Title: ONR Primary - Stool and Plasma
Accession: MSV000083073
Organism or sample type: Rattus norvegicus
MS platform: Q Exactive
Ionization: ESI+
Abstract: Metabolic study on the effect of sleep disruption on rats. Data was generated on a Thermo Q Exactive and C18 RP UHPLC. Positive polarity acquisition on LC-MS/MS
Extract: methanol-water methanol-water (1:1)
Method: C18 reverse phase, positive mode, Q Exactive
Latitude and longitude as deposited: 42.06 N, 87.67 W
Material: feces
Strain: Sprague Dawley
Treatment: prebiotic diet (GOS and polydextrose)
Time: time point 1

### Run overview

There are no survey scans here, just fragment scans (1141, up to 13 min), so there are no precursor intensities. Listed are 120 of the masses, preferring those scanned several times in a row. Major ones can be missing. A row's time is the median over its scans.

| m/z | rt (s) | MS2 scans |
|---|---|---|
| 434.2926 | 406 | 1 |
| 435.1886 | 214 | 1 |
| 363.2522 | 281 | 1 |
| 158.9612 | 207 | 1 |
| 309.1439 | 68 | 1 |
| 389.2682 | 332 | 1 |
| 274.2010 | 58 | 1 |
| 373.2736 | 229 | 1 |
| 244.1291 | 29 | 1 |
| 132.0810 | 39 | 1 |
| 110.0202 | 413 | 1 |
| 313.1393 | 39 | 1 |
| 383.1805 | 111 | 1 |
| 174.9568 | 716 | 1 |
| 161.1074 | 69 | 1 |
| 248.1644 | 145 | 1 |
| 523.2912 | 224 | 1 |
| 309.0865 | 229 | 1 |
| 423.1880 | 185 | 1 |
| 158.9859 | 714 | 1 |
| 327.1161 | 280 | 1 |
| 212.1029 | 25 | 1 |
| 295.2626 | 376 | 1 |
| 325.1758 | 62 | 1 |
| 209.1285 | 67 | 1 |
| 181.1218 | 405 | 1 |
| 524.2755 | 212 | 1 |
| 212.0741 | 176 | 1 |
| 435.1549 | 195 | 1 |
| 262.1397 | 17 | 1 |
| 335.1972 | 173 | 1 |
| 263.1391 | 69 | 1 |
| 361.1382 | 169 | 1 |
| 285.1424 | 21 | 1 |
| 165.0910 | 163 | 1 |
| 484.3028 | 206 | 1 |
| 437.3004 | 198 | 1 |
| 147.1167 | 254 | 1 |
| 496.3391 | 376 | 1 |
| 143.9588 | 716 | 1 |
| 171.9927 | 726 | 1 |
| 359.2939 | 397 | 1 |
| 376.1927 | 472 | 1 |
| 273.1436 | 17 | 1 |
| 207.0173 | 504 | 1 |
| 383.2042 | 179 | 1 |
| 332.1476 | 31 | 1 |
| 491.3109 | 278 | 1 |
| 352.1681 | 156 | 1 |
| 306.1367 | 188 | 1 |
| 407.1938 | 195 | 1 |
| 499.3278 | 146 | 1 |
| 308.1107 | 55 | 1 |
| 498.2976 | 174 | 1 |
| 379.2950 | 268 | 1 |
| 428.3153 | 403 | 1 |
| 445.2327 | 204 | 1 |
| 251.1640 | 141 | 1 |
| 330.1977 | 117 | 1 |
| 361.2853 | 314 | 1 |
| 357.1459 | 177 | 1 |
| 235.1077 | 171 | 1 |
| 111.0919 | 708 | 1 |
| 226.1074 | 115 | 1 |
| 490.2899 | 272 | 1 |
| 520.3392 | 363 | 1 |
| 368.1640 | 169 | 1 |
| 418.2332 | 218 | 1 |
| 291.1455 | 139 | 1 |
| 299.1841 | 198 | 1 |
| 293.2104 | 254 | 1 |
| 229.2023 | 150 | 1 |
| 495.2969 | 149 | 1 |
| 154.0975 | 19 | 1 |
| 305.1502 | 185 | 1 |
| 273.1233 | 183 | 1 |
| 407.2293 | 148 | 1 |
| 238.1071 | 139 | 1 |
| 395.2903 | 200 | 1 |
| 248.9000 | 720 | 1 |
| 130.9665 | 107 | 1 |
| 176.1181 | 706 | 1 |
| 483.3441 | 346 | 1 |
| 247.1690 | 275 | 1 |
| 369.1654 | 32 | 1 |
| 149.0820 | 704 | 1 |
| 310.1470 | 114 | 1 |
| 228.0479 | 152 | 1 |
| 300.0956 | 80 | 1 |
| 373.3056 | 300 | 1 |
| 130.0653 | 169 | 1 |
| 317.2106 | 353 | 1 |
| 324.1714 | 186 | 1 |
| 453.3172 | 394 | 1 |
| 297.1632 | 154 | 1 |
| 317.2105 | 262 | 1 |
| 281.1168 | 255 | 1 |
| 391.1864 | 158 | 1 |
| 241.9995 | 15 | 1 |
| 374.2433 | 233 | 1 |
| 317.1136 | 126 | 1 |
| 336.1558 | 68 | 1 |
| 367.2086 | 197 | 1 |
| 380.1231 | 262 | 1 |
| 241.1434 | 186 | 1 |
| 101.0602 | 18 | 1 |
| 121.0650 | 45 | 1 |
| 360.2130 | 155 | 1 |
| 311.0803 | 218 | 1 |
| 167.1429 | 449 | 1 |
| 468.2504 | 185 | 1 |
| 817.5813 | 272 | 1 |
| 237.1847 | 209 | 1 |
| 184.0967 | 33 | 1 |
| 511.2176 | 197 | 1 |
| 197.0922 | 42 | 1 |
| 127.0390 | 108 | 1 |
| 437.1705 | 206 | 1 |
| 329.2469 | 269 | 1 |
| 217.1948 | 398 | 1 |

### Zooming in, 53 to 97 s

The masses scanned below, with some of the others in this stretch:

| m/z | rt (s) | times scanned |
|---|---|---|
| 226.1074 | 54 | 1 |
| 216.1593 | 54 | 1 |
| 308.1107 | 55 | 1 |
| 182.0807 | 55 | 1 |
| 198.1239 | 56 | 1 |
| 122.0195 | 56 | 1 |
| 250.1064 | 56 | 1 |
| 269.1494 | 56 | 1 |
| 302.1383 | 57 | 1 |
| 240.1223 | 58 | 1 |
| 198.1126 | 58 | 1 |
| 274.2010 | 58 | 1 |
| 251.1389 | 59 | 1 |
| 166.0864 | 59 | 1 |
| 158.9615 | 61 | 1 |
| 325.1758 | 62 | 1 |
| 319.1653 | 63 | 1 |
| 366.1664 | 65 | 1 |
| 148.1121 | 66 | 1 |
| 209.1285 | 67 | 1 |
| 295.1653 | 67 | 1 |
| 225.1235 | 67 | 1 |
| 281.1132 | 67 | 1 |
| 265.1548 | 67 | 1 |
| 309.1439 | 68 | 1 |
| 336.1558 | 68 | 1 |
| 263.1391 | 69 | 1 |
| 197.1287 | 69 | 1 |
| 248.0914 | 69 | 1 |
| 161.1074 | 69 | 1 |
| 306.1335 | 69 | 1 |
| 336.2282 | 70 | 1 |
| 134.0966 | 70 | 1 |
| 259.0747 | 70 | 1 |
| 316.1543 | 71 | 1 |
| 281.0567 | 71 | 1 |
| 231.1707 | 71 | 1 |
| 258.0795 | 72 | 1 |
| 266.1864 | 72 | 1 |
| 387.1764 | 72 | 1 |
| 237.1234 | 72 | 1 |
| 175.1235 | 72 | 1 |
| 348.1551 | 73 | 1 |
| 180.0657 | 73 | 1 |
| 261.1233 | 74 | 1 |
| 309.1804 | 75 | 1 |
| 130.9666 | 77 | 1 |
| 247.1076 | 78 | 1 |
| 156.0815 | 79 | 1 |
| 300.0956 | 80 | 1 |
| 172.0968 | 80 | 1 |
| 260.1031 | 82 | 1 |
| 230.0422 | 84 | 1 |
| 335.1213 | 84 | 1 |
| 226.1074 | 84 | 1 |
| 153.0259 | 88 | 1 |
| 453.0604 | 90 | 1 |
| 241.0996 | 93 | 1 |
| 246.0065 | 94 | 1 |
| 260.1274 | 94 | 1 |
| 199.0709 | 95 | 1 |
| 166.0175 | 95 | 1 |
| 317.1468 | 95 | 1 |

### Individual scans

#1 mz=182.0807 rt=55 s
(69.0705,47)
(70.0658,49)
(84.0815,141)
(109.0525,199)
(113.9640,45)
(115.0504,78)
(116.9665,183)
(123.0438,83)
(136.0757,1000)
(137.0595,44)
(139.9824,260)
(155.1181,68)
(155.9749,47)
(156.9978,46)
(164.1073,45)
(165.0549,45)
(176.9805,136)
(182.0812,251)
[M+H]+ of C9H11NO3, probably 2-(4-hydroxyanilino)propanoic acid, CC(Nc1ccc(O)cc1)C(=O)O. Confidence 0.72.
Peaks: 182.0812 C9H12NO3+ (precursor); 165.0549 C9H9O3+ (loss of NH3); 137.0595 C8H9O2+ (loss of CH3NO); 136.0757 C8H10NO+ (loss of CH2O2); 123.0438 C7H7O2+ (loss of C2H5NO); 109.0525 C6H7NO+•; 84.0815 C5H10N+ (loss of C4H2O3); 70.0658 C4H8N+; 69.0705 C5H9+
Structure candidates for C9H11NO3 [M+H]+, most likely first: 2-(4-hydroxyanilino)propanoic acid, CC(Nc1ccc(O)cc1)C(=O)O: 0.72; something else: 0.28

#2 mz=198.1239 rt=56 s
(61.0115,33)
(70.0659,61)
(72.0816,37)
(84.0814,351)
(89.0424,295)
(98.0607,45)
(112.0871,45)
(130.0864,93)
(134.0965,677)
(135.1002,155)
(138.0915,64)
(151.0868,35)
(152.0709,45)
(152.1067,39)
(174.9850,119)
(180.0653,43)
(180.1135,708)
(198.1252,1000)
C9H16N3O2+; most likely C9H15N3O2 as [M+H]+. No structure assigned.

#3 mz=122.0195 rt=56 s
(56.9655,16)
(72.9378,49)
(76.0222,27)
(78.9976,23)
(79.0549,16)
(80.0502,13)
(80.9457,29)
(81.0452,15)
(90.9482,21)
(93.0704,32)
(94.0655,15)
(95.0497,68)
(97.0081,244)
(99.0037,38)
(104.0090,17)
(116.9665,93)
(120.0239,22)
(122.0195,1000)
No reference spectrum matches. No confident formula.

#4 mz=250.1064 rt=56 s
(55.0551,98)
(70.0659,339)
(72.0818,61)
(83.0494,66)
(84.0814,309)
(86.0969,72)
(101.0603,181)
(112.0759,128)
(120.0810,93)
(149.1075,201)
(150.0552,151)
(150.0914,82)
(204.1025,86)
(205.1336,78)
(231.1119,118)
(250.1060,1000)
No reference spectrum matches. No confident formula. Precursor loses CH2O2 to 204.1025. Small ions: 150.0914 C9H12NO+, 120.0810 C8H10N+, 112.0759 C6H10NO+, 101.0603 C5H9O2+, 86.0969 C5H12N+, 84.0814 C5H10N+, 83.0494 C5H7O+, 70.0659 C4H8N+. Often a marker: 120.0810 (phenylalanine immonium), 86.0969 (leucine or isoleucine immonium), 84.0814 (lysine or pipecolate immonium); isomers are possible.

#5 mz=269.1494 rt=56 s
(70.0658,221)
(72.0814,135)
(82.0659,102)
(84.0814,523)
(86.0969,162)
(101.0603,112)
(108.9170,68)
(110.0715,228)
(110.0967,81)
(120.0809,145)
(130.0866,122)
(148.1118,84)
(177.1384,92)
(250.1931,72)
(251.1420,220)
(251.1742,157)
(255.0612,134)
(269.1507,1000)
Best ion formula, uncertain: C13H21N2O4+. Another ion of the same compound would help confirm this. Confidence 0.59.
Peaks: 269.1507 C13H21N2O4+ (precursor); 177.1384 C11H17N2+ (loss of C2H4O4); 148.1118 C10H14N+; 130.0866 C6H12NO2+; 120.0809 C8H10N+; 110.0967 C7H12N+; 101.0603 C5H9O2+; 86.0969 C5H12N+; 84.0814 C5H10N+; 82.0659 C5H8N+; 72.0814 C4H10N+; 70.0658 C4H8N+

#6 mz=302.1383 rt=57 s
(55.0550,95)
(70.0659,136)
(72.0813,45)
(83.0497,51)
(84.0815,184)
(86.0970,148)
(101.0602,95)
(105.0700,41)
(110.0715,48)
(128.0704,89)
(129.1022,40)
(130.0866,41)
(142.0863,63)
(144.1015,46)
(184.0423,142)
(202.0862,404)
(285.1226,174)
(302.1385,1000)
Best ion formula, uncertain: C17H20NO4+. The call may need more than this one scan. Confidence 0.80.
Peaks: 302.1385 C17H20NO4+ (precursor); 202.0862 C12H12NO2+; 144.1015 C7H14NO2+; 142.0863 C7H12NO2+; 130.0866 C6H12NO2+; 128.0704 C6H10NO2+; 105.0700 C8H9+; 101.0602 C5H9O2+; 86.0970 C5H12N+; 84.0815 C5H10N+; 83.0497 C5H7O+; 72.0813 C4H10N+; 70.0659 C4H8N+; 55.0550 C4H7+
Structure candidates for C17H19NO4 [M+H]+, most likely first: CC(=O)C(=Cc1ccc2c(c1)OCO2)C(=O)N1CCCCC1 (in silico): 0.11; something else: 0.89

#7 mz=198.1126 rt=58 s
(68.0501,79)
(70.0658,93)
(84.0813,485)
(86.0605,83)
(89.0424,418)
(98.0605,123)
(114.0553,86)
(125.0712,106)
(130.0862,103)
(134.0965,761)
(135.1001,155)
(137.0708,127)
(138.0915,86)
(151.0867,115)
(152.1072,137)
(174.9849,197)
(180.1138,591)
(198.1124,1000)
Best ion formula, uncertain: C10H16NO3+. Confidence 0.66.
Peaks: 198.1124 C10H16NO3+ (precursor); 152.1072 C9H14NO+ (loss of CH2O2); 138.0915 C8H12NO+ (loss of C2H4O2); 134.0965 C9H12N+ (loss of CH2O2 + H2O); 130.0862 C6H12NO2+ (loss of C4H4O); 114.0553 C5H8NO2+ (loss of C5H8O); 98.0605 C5H8NO+; 86.0605 C4H8NO+; 84.0813 C5H10N+; 70.0658 C4H8N+; 68.0501 C4H6N+

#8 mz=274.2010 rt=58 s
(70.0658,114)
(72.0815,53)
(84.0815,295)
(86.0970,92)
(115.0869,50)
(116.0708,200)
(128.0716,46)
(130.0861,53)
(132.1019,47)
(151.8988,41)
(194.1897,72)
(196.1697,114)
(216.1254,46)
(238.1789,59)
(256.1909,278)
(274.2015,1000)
Composition C14H28NO4+; not identified further. Confidence 0.97.
Peaks: 274.2015 C14H28NO4+ (precursor); 256.1909 C14H26NO3+ (loss of H2O); 196.1697 C12H22NO+ (loss of C2H6O3); 132.1019 C6H14NO2+; 130.0861 C6H12NO2+; 128.0716 C6H10NO2+; 116.0708 C5H10NO2+; 86.0970 C5H12N+; 84.0815 C5H10N+; 72.0815 C4H10N+; 70.0658 C4H8N+
Structure candidates for C14H27NO4 [M+H]+, most likely first: 2-(nonylamino)pentanedioic acid, CCCCCCCCCNC(CCC(=O)O)C(=O)O: 0.12; CC1NC(CCCCCC(O)CC(=O)O)CCC1O (in silico): 0.04; something else: 0.84

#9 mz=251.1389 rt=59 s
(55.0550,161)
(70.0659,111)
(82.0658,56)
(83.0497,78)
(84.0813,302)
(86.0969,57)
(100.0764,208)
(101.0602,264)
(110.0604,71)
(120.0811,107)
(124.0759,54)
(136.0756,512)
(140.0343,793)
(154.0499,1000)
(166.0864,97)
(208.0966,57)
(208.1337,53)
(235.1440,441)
Best ion formula, uncertain: C13H19N2O3+. Confidence 0.53.
Peaks: 208.1337 C12H18NO2+ (loss of HNCO); 208.0966 C11H14NO3+ (loss of C2H5N); 166.0864 C9H12NO2+ (loss of C4H7NO); 154.0499 C7H8NO3+ (loss of C6H11N); 140.0343 C6H6NO3+; 136.0756 C8H10NO+; 124.0759 C7H10NO+; 120.0811 C8H10N+; 110.0604 C6H8NO+; 101.0602 C5H9O2+; 100.0764 C5H10NO+; 86.0969 C5H12N+; 84.0813 C5H10N+; 83.0497 C5H7O+; 82.0658 C5H8N+; 70.0659 C4H8N+; 55.0550 C4H7+

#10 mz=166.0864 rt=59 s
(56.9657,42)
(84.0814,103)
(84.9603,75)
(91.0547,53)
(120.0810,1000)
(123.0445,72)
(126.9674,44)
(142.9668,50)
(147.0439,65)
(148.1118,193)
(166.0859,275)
C9H12NO2+; most likely C9H11NO2 as [M+H]+. No structure assigned. Confidence 0.98.
Peaks: 166.0859 C9H12NO2+ (precursor); 123.0445 C7H7O2+ (loss of C2H5N); 120.0810 C8H10N+ (loss of CH2O2); 91.0547 C7H7+ (loss of C2H5NO2); 84.0814 C5H10N+ (loss of C4H2O2)
Structure candidates for C9H11NO2 [M+H]+, most likely first: Phenylalanine, NC(Cc1ccccc1)C(=O)O: 0.16; something else: 0.84

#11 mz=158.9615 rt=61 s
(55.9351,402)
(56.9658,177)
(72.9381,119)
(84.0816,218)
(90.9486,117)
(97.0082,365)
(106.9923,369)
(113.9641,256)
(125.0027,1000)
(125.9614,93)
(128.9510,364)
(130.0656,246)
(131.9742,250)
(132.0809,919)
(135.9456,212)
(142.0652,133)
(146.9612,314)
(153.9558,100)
Likely salt cluster ion. Confidence 0.96.

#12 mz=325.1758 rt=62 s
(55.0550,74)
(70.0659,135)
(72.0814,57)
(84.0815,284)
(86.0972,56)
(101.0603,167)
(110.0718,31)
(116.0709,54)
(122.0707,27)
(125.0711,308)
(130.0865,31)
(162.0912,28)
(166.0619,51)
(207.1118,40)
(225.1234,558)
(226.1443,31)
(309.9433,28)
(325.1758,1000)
Best ion formula, uncertain: C16H25N2O5+. The call may need more than this one scan. Confidence 0.74.
Peaks: 325.1758 C16H25N2O5+ (precursor); 226.1443 C12H20NO3+ (loss of C4H5NO2); 225.1234 C11H17N2O3+; 162.0912 C10H12NO+; 130.0865 C6H12NO2+; 125.0711 C6H9N2O+; 116.0709 C5H10NO2+; 101.0603 C5H9O2+; 86.0972 C5H12N+; 84.0815 C5H10N+; 72.0814 C4H10N+; 70.0659 C4H8N+; 55.0550 C4H7+

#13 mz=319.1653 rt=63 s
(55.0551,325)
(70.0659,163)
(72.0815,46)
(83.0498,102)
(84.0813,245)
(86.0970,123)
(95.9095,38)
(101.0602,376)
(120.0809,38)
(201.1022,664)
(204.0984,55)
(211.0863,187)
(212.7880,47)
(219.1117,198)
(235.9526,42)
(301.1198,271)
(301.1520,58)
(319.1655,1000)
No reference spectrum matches. No confident formula. Small ions: 120.0809 C8H10N+, 101.0602 C5H9O2+, 86.0970 C5H12N+, 84.0813 C5H10N+, 83.0498 C5H7O+, 72.0815 C4H10N+, 70.0659 C4H8N+. Often a marker: 86.0970 (leucine or isoleucine immonium), 84.0813 (lysine or pipecolate immonium), 70.0659 (proline immonium); isomers are possible.

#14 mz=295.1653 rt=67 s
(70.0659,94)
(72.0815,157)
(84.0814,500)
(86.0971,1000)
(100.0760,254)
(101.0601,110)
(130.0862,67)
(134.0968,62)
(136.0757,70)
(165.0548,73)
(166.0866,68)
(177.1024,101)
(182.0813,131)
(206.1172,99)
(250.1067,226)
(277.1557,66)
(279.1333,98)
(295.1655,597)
C15H23N2O4+; most likely C15H22N2O4 as [M+H]+. No structure assigned. Confidence 0.90.
Peaks: 295.1655 C15H23N2O4+ (precursor); 277.1557 C15H21N2O3+ (loss of H2O); 206.1172 C12H16NO2+ (loss of C3H7NO2); 182.0813 C9H12NO3+; 177.1024 C10H13N2O+; 166.0866 C9H12NO2+; 165.0548 C9H9O3+; 136.0757 C8H10NO+; 134.0968 C9H12N+; 130.0862 C6H12NO2+; 101.0601 C5H9O2+; 100.0760 C5H10NO+; 86.0971 C5H12N+; 84.0814 C5H10N+; 72.0815 C4H10N+; 70.0659 C4H8N+
Structure candidates for C15H22N2O4 [M+H]+, most likely first: 2-(6-aminohexanoylamino)-3-(4-hydroxyphenyl)propanoic acid, NCCCCCC(=O)NC(Cc1ccc(O)cc1)C(=O)O: 0.06; H-Leu-Tyr-OH, CC(C)CC(N)C(=O)NC(Cc1ccc(O)cc1)C(=O)O: 0.04; something else: 0.90

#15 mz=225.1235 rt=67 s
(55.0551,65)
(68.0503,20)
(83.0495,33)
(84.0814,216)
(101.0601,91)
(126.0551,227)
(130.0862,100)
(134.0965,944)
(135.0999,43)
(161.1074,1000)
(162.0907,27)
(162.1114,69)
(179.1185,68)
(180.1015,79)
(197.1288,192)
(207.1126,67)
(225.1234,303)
C11H17N2O3+; most likely C11H16N2O3 as [M+H]+. No structure assigned. Confidence 0.77.
Peaks: 225.1234 C11H17N2O3+ (precursor); 207.1126 C11H15N2O2+ (loss of H2O); 197.1288 C10H17N2O2+ (loss of CO); 180.1015 C10H14NO2+ (loss of CH3NO); 179.1185 C10H15N2O+ (loss of CH2O2); 161.1074 C10H13N2+ (loss of CH2O2 + H2O); 134.0965 C9H12N+ (loss of C2H5NO3); 130.0862 C6H12NO2+ (loss of C5H5NO); 126.0551 C6H8NO2+ (loss of C5H9NO); 101.0601 C5H9O2+; 84.0814 C5H10N+; 55.0551 C4H7+

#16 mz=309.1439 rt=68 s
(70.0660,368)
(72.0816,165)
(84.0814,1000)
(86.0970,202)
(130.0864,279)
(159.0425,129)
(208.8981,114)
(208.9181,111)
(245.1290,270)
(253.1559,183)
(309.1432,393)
Composition C15H21N2O5+; not identified further. Confidence 0.94.
Peaks: 309.1432 C15H21N2O5+ (precursor); 253.1559 C13H21N2O3+ (loss of C2O2); 245.1290 C14H17N2O2+ (loss of CH2O2 + H2O); 130.0864 C6H12NO2+; 86.0970 C5H12N+; 84.0814 C5H10N+; 72.0816 C4H10N+; 70.0660 C4H8N+

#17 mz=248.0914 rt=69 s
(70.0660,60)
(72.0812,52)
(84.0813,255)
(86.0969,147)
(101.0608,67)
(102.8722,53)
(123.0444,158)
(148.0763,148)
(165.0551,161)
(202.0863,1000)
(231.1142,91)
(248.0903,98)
C13H14NO4+; most likely C13H13NO4 as [M+H]+. No structure assigned. Confidence 0.87.
Peaks: 248.0903 C13H14NO4+ (precursor); 202.0863 C12H12NO2+ (loss of CH2O2); 165.0551 C9H9O3+ (loss of C4H5NO); 148.0763 C9H10NO+; 123.0444 C7H7O2+; 101.0608 C5H9O2+; 84.0813 C5H10N+; 70.0660 C4H8N+
Structure candidates for C13H13NO4 [M+H]+, most likely first: 2-(but-2-ynoylamino)-3-(4-hydroxyphenyl)propanoic acid, CC#CC(=O)NC(Cc1ccc(O)cc1)C(=O)O: 0.45; something else: 0.55

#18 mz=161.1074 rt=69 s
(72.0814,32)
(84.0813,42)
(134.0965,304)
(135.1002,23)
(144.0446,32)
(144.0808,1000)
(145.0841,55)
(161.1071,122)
Composition C10H13N2+; not identified further. Confidence 1.00.
Peaks: 161.1071 C10H13N2+ (precursor); 144.0808 C10H10N+ (loss of NH3); 134.0965 C9H12N+ (loss of HCN); 84.0813 C5H10N+ (loss of C5H3N)

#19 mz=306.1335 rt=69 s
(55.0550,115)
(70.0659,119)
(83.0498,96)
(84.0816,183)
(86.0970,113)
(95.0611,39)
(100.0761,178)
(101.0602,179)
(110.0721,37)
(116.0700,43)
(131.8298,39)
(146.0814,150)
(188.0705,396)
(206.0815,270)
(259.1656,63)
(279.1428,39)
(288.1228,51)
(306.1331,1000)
Best ion formula, uncertain: C16H20NO5+. Confidence 0.70.
Peaks: 306.1331 C16H20NO5+ (precursor); 288.1228 C16H18NO4+ (loss of H2O); 206.0815 C11H12NO3+; 188.0705 C11H10NO2+; 146.0814 C6H12NO3+; 116.0700 C5H10NO2+; 101.0602 C5H9O2+; 100.0761 C5H10NO+; 86.0970 C5H12N+; 84.0816 C5H10N+; 83.0498 C5H7O+; 70.0659 C4H8N+; 55.0550 C4H7+

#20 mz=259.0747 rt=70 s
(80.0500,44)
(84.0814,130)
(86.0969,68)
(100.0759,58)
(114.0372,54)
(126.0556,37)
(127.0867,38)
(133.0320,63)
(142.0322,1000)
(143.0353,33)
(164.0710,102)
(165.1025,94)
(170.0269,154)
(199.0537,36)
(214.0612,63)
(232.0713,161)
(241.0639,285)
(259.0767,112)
C10H15N2O4S+; most likely C10H14N2O4S as [M+H]+. No structure assigned. Confidence 0.70. Likely class: Carboxylic acids and derivatives.
Peaks: 259.0767 C10H15N2O4S+ (precursor); 241.0639 C10H13N2O3S+ (loss of H2O); 170.0269 C7H8NO2S+ (loss of C3H7NO2); 165.1025 C9H13N2O+ (loss of CH2O3S); 164.0710 C9H10NO2+ (loss of CH5NO2S); 142.0322 C6H8NOS+; 133.0320 C5H9O2S+; 114.0372 C5H8NS+; 100.0759 C5H10NO+; 86.0969 C5H12N+; 84.0814 C5H10N+; 80.0500 C5H6N+

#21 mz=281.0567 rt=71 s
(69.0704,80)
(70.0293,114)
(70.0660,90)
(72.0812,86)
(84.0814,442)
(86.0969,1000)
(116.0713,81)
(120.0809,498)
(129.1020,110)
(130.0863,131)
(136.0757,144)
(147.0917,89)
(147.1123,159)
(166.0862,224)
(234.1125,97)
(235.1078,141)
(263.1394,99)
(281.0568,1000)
Comes out with scan 20, and together they fit one molecule, C10H14N2O4S, as [M+H]+ there and [M+Na]+ here. The ion is then C10H14N2NaO4S+.
Peaks: 281.0568 C10H14N2NaO4S+ (precursor); 166.0862 C9H12NO2+; 147.0917 C9H11N2+; 136.0757 C8H10NO+; 130.0863 C6H12NO2+; 129.1020 C6H13N2O+; 120.0809 C8H10N+; 116.0713 C5H10NO2+; 86.0969 C5H12N+; 84.0814 C5H10N+; 72.0812 C4H10N+; 70.0660 C4H8N+; 70.0293 C3H4NO+; 69.0704 C5H9+

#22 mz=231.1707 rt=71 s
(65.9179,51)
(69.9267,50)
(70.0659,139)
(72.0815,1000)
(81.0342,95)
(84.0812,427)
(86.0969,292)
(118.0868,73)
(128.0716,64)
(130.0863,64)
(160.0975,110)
C11H23N2O3+; most likely C11H22N2O3 as [M+H]+. No structure assigned. Confidence 0.93.
Peaks: 160.0975 C7H14NO3+ (loss of C4H9N); 130.0863 C6H12NO2+; 128.0716 C6H10NO2+; 118.0868 C5H12NO2+; 86.0969 C5H12N+; 84.0812 C5H10N+; 81.0342 C5H5O+; 72.0815 C4H10N+; 70.0659 C4H8N+

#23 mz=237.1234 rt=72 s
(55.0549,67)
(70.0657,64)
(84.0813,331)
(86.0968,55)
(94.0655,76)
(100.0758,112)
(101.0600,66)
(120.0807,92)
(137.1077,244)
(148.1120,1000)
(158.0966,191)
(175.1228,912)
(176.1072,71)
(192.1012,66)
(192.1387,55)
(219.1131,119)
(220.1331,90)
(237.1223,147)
Composition C12H17N2O3+; not identified further. Confidence 1.00.
Peaks: 237.1223 C12H17N2O3+ (precursor); 219.1131 C12H15N2O2+ (loss of H2O); 176.1072 C11H14NO+ (loss of CH3NO2); 175.1228 C11H15N2+ (loss of CH2O3); 158.0966 C11H12N+ (loss of CH5NO3); 148.1120 C10H14N+ (loss of C2H3NO3); 137.1077 C8H13N2+; 120.0807 C8H10N+; 101.0600 C5H9O2+; 100.0758 C5H10NO+; 94.0655 C6H8N+; 86.0968 C5H12N+; 84.0813 C5H10N+; 70.0657 C4H8N+; 55.0549 C4H7+
Structure candidates for C12H18N2O4 [M+H-H2O]+, most likely first: pyrraline, NC(CCCCn1c(C=O)ccc1CO)C(=O)O: 0.25; something else: 0.75

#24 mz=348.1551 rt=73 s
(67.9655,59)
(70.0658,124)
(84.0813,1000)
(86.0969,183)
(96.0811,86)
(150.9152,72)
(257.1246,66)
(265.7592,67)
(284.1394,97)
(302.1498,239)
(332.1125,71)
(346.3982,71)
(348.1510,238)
Formula C17H21N3O5 ([M+H]+), rings plus double bonds: 9. No structure assigned.
Peaks: 302.1498 C16H20N3O3+ (loss of CH2O2); 284.1394 C16H18N3O2+ (loss of CH2O2 + H2O); 96.0811 C6H10N+; 86.0969 C5H12N+; 84.0813 C5H10N+; 70.0658 C4H8N+

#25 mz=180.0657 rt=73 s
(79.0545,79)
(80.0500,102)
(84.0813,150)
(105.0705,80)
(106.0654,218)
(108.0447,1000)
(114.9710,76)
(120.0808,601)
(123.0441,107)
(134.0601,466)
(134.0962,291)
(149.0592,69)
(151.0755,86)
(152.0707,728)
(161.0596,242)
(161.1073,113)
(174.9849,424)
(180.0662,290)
Composition C9H10NO3+; not identified further. Confidence 0.99.
Peaks: 180.0662 C9H10NO3+ (precursor); 152.0707 C8H10NO2+ (loss of CO); 134.0601 C8H8NO+ (loss of CH2O2); 123.0441 C7H7O2+ (loss of C2H3NO); 108.0447 C6H6NO+ (loss of C3H4O2); 106.0654 C7H8N+ (loss of C2H2O3); 105.0705 C8H9+ (loss of CHNO3); 80.0500 C5H6N+; 79.0545 C6H7+

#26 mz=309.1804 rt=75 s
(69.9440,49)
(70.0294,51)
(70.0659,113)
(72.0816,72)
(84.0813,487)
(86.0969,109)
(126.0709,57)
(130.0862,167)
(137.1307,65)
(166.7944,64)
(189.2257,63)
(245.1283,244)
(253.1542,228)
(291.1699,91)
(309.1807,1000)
Composition C16H25N2O4+; not identified further. Confidence 0.99.
Peaks: 309.1807 C16H25N2O4+ (precursor); 291.1699 C16H23N2O3+ (loss of H2O); 253.1542 C13H21N2O3+ (loss of C3H4O); 245.1283 C14H17N2O2+; 130.0862 C6H12NO2+; 86.0969 C5H12N+; 84.0813 C5H10N+; 72.0816 C4H10N+; 70.0659 C4H8N+; 70.0294 C3H4NO+

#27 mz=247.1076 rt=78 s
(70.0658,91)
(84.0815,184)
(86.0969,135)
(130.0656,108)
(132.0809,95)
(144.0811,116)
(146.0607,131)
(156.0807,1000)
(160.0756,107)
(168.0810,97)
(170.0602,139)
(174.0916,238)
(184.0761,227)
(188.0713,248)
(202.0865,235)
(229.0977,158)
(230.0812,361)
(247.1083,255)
C13H15N2O3+; most likely C13H14N2O3 as [M+H]+. No structure assigned. Confidence 0.94.
Peaks: 247.1083 C13H15N2O3+ (precursor); 230.0812 C13H12NO3+ (loss of NH3); 229.0977 C13H13N2O2+ (loss of H2O); 202.0865 C12H12NO2+ (loss of CH3NO); 188.0713 C11H10NO2+ (loss of C2H5NO); 184.0761 C12H10NO+ (loss of CH5NO2); 174.0916 C11H12NO+ (loss of C2H3NO2); 170.0602 C11H8NO+ (loss of C2H7NO2); 168.0810 C12H10N+ (loss of CH5NO3); 160.0756 C10H10NO+ (loss of C3H5NO2); 156.0807 C11H10N+ (loss of C2H5NO3); 146.0607 C9H8NO+; 144.0811 C10H10N+; 132.0809 C9H10N+; 130.0656 C9H8N+; 84.0815 C5H10N+; 70.0658 C4H8N+
Structure candidates for C13H14N2O3 [M+H]+, most likely first: O=C(O)C1Cc2c([nH]c3ccccc23)C(CO)N1: 0.43; 2-amino-5-(1H-indol-3-yl)-4-oxopentanoic acid, NC(CC(=O)Cc1c[nH]c2ccccc12)C(=O)O: 0.04; something else: 0.53

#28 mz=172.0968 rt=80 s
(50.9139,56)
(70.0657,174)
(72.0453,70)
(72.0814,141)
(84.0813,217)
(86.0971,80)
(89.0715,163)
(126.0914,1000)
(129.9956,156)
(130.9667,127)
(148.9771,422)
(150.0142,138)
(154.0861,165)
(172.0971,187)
C8H14NO3+; most likely C8H13NO3 as [M+H]+. No structure assigned. Confidence 0.95.
Peaks: 172.0971 C8H14NO3+ (precursor); 154.0861 C8H12NO2+ (loss of H2O); 126.0914 C7H12NO+ (loss of CH2O2); 86.0971 C5H12N+ (loss of C3H2O3); 84.0813 C5H10N+ (loss of C3H4O3); 72.0814 C4H10N+; 72.0453 C3H6NO+; 70.0657 C4H8N+

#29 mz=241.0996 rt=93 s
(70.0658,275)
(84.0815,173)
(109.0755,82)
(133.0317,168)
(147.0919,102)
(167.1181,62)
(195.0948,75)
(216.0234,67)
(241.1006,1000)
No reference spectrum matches. Tentative formulas, best first: C11H17N2O2S+ 0.56. Top candidate: [M+H]+ of C11H16N2O2S. If C11H17N2O2S+: fragment formulas: 195.0948 C10H15N2S+, 167.1181 C9H15N2O+, 147.0919 C9H11N2+, 133.0317 C5H9O2S+, 109.0755 C6H9N2+, 84.0815 C5H10N+, 70.0658 C4H8N+. Precursor loses CH2O2 to 195.0948.

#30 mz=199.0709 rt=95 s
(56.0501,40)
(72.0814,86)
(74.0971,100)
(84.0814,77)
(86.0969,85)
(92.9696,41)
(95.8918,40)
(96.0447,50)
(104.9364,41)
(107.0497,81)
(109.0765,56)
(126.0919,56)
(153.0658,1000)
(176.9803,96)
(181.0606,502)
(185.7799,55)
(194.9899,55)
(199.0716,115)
C8H11N2O4+; most likely C8H10N2O4 as [M+H]+. No structure assigned. Confidence 0.94.
Peaks: 199.0716 C8H11N2O4+ (precursor); 181.0606 C8H9N2O3+ (loss of H2O); 153.0658 C7H9N2O2+ (loss of CH2O2); 109.0765 C6H9N2+ (loss of C2H2O4); 107.0497 C7H7O+ (loss of CH4N2O3); 96.0447 C5H6NO+; 84.0814 C5H10N+; 56.0501 C3H6N+
Structure candidates for C8H10N2O4 [M+H]+, most likely first: 2-(1,3-dimethyl-2,4-dioxopyrimidin-5-yl)acetic acid, Cn1cc(CC(=O)O)c(=O)n(C)c1=O: 0.28; something else: 0.72

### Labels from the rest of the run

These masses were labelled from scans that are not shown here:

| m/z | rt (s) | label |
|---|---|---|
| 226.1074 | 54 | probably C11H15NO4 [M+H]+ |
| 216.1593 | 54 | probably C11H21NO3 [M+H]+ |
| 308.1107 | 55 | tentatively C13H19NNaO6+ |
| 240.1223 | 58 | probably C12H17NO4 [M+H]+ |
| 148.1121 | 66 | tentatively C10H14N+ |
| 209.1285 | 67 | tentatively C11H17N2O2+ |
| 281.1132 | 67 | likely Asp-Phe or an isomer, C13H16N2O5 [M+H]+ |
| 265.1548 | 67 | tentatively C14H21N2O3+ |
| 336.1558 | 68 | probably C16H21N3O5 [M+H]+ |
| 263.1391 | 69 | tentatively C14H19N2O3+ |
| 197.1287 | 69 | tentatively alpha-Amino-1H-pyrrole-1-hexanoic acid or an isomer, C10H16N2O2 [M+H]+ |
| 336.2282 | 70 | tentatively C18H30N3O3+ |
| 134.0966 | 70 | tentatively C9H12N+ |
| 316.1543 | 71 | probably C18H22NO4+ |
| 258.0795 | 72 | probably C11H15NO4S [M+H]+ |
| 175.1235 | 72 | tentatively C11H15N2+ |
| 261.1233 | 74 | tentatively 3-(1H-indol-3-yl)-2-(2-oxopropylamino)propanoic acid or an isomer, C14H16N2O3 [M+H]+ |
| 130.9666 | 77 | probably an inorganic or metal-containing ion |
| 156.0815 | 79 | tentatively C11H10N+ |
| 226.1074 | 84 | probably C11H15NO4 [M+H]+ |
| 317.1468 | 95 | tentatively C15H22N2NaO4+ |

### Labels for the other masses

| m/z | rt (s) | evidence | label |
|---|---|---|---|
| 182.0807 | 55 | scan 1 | likely 2-(4-hydroxyanilino)propanoic acid, C9H11NO3 [M+H]+ |
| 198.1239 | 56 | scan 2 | probably C9H15N3O2 [M+H]+ |
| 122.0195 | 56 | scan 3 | unknown |
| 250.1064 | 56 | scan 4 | unknown |
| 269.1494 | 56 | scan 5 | tentatively C13H21N2O4+ |
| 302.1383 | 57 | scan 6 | tentatively C17H20NO4+ |
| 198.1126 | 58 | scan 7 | tentatively C10H16NO3+ |
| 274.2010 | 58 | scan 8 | C14H28NO4+ |
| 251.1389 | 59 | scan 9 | tentatively C13H19N2O3+ |
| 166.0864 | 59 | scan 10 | probably C9H11NO2 [M+H]+ |
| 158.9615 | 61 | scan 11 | probably a salt cluster ion |
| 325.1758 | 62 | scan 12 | tentatively C16H25N2O5+ |
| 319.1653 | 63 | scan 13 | unknown |
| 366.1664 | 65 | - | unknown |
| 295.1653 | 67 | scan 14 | probably C15H22N2O4 [M+H]+ |
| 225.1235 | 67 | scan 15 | probably C11H16N2O3 [M+H]+ |
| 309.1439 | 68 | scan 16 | C15H21N2O5+ |
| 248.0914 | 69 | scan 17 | probably C13H13NO4 [M+H]+ |
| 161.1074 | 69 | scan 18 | C10H13N2+ |
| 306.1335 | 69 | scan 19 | tentatively C16H20NO5+ |
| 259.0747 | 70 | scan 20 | probably C10H14N2O4S [M+H]+ |
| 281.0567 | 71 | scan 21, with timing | probably [M+Na]+ of the molecule that gives 259.0747 (C10H14N2O4S) |
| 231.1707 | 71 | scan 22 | probably C11H22N2O3 [M+H]+ |
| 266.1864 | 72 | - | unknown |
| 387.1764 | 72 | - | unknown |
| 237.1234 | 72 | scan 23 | C12H17N2O3+ |
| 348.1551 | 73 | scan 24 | probably C17H21N3O5 [M+H]+ |
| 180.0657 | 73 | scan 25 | C9H10NO3+ |
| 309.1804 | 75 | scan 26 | C16H25N2O4+ |
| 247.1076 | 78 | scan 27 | probably C13H14N2O3 [M+H]+ |
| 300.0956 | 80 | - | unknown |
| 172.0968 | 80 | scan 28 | probably C8H13NO3 [M+H]+ |
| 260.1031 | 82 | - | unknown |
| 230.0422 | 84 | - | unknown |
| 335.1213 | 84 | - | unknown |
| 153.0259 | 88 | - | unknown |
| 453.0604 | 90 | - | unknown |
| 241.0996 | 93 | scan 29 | unknown |
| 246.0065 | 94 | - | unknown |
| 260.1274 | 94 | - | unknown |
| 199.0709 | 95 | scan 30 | probably C8H10N2O4 [M+H]+ |
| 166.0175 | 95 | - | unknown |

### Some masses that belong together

- At 70 s, 2 masses probably come from one molecule, C10H14N2O4S: 259.0747 [M+H]+ and 281.0567 [M+Na]+.